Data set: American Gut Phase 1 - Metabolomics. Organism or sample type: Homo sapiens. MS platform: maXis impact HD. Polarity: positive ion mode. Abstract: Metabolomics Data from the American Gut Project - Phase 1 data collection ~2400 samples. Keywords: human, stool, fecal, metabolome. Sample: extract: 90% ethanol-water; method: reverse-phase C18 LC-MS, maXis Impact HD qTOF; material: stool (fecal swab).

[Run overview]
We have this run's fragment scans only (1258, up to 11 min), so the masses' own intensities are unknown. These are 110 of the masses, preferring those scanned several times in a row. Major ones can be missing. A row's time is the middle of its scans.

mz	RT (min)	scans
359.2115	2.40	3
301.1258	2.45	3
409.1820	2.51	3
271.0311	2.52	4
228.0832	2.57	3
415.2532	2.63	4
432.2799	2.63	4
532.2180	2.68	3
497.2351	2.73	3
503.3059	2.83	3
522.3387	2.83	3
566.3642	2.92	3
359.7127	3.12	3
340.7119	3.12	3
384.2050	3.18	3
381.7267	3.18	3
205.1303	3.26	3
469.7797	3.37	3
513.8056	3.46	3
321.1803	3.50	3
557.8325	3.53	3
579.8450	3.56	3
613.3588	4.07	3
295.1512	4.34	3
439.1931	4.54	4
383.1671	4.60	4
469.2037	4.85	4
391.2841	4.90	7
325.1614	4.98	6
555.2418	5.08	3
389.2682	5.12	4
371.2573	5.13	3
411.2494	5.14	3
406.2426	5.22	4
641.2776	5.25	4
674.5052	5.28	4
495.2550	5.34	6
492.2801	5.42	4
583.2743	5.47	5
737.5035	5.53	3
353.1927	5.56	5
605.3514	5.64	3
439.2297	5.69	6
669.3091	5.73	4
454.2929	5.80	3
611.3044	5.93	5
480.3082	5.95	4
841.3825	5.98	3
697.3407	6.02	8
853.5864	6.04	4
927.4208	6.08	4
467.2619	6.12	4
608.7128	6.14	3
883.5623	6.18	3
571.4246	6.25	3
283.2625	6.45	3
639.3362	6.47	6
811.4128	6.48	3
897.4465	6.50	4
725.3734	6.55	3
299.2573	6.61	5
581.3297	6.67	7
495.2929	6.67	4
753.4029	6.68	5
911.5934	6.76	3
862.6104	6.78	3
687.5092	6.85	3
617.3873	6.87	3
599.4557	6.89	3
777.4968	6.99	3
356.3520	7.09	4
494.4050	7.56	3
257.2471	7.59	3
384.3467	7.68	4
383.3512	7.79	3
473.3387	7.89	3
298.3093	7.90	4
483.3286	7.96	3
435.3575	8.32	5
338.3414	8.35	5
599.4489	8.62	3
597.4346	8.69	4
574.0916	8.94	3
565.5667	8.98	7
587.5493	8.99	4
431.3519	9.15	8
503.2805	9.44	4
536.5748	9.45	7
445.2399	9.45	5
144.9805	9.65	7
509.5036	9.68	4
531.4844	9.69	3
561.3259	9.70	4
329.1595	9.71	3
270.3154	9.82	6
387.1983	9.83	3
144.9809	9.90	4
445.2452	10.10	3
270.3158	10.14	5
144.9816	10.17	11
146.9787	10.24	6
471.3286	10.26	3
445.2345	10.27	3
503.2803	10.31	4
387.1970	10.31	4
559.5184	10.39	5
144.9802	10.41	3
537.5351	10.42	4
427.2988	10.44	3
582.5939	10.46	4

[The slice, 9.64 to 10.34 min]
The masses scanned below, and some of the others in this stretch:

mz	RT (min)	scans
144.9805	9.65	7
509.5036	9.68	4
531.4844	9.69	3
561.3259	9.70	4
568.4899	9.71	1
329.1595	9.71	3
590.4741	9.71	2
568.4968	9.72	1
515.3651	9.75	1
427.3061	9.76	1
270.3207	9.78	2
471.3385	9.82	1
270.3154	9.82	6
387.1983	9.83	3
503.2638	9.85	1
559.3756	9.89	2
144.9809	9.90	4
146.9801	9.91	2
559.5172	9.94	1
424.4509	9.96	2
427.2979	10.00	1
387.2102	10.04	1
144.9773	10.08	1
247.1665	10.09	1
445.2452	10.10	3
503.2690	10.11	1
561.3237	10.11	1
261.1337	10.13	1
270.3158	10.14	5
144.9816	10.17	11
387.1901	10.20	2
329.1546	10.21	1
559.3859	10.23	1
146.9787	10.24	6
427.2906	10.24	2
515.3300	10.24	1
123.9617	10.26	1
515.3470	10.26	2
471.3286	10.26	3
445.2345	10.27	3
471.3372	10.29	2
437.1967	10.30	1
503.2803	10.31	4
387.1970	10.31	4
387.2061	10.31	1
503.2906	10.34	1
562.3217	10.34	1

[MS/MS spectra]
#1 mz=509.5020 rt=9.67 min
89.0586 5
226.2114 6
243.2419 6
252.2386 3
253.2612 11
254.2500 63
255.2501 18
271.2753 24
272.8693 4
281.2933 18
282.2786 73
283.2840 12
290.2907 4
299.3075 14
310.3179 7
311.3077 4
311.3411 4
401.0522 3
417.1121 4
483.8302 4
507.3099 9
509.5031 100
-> Ion formula probably C32H65N2O2+. This scan alone may not settle the call.

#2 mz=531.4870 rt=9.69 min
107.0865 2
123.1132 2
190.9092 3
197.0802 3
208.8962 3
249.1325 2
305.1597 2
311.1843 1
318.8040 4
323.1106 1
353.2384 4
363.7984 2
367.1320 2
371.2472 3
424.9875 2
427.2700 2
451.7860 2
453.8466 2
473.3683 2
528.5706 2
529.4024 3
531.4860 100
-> Composition C32H64N2NaO2+; not identified further. This ion alone may not settle the call.

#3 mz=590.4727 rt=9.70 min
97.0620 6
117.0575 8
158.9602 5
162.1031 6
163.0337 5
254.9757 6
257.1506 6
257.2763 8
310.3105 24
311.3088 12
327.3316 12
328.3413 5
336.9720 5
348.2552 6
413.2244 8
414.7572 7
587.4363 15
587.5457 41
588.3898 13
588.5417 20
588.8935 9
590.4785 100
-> Ion formula probably C34H65NNaO5+. This ion alone may not settle the call.

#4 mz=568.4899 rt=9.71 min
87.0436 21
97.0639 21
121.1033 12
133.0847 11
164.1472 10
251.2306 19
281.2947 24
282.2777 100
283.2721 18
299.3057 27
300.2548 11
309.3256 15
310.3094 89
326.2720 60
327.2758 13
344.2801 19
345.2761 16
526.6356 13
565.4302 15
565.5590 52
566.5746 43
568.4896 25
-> Ion formula probably C34H66NO5+. This scan alone may not settle the call.

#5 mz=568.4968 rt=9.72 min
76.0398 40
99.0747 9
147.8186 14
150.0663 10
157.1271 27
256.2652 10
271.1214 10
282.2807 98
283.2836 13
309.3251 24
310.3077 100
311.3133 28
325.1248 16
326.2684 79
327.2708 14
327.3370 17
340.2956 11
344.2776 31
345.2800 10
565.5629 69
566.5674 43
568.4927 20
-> Ion formula probably C34H66NO5+. This scan alone may not settle the call.

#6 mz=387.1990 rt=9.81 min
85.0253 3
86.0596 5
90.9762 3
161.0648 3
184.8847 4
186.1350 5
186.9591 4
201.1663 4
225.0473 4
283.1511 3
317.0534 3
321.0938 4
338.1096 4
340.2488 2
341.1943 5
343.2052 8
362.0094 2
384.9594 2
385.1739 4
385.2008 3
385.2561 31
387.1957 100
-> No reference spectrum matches. No confident formula. Mass differences fit CH2O2 to 341.1943. Low-mass fragments fit 86.0596 C4H8NO+.

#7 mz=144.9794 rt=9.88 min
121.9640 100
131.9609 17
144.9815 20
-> Reads as inorganic or metal-containing ion. Confidence 0.80.

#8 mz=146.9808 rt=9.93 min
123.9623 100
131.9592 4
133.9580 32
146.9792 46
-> Reads as inorganic or metal-containing ion. Confidence 0.80.

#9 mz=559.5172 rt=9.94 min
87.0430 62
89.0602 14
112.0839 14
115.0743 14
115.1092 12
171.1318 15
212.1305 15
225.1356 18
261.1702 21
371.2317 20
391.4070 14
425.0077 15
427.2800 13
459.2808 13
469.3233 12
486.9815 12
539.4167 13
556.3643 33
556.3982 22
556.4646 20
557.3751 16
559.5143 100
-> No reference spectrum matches. No confident formula. Low-mass fragments fit 89.0602 C4H9O2+, 87.0430 C4H7O2+.

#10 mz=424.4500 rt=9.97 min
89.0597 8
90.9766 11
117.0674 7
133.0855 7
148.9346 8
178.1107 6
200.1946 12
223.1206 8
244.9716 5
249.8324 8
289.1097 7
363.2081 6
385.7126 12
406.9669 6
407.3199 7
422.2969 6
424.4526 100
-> Ion formula probably C28H58NO+. This scan alone may not settle the call.

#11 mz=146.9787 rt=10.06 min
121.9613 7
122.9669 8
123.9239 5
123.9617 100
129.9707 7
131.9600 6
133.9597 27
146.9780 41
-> Reads as inorganic or metal-containing ion. Confidence 0.80.

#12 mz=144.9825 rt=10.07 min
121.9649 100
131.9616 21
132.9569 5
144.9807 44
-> Reads as inorganic or metal-containing ion. Confidence 0.80.

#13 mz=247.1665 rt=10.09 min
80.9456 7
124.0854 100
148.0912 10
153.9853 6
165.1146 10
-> Ion formula probably C12H19N6+. This scan alone may not settle the call. Much of the strong signal is not assigned to this ion.

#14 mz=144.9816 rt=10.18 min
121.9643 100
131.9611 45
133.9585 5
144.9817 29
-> Reads as inorganic or metal-containing ion. Confidence 0.80.

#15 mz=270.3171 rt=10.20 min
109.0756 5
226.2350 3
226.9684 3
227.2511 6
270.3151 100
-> Ion formula probably C18H40N+. This scan alone may not settle the call.

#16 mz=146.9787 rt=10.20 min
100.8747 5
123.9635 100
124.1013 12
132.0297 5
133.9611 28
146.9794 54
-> Reads as inorganic or metal-containing ion. Confidence 0.65.

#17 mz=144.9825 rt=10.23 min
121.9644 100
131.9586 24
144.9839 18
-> Reads as inorganic or metal-containing ion. Confidence 0.80.

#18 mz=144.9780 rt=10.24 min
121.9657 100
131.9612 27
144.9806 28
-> Reads as inorganic or metal-containing ion. Confidence 0.80.

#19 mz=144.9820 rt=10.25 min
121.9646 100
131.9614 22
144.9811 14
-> Reads as inorganic or metal-containing ion. Confidence 0.80.

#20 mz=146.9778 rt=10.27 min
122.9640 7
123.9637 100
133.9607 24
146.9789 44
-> Reads as inorganic or metal-containing ion. Confidence 0.80.

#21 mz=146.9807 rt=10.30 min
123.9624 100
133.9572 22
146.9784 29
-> Reads as inorganic or metal-containing ion. Confidence 0.80.

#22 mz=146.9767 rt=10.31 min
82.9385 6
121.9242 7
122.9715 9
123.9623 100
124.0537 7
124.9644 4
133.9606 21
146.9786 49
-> Reads as inorganic or metal-containing ion. Confidence 0.80.

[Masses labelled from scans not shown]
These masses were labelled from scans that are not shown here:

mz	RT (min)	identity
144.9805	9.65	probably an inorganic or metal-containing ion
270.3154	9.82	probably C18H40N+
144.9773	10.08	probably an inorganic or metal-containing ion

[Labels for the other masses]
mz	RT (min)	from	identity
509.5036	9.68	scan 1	tentatively C32H65N2O2+
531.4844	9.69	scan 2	probably C32H64N2NaO2+
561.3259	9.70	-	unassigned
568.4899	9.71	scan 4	tentatively C34H66NO5+
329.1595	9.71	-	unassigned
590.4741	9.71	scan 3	tentatively C34H65NNaO5+
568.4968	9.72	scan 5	tentatively C34H66NO5+
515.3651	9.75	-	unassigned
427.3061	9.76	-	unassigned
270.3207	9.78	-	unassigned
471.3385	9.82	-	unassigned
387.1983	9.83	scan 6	unassigned
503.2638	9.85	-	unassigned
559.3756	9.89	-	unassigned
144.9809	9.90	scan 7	probably an inorganic or metal-containing ion
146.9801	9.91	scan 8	probably an inorganic or metal-containing ion
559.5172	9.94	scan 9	unassigned
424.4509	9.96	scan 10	tentatively C28H58NO+
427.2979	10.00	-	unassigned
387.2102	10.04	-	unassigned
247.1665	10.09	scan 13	tentatively C12H19N6+ (the spectrum may be mixed)
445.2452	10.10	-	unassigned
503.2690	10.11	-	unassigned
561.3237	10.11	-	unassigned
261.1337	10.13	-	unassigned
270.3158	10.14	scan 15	tentatively C18H40N+
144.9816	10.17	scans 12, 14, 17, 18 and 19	probably an inorganic or metal-containing ion
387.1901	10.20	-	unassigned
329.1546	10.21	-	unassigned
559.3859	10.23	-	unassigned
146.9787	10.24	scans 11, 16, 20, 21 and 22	probably an inorganic or metal-containing ion
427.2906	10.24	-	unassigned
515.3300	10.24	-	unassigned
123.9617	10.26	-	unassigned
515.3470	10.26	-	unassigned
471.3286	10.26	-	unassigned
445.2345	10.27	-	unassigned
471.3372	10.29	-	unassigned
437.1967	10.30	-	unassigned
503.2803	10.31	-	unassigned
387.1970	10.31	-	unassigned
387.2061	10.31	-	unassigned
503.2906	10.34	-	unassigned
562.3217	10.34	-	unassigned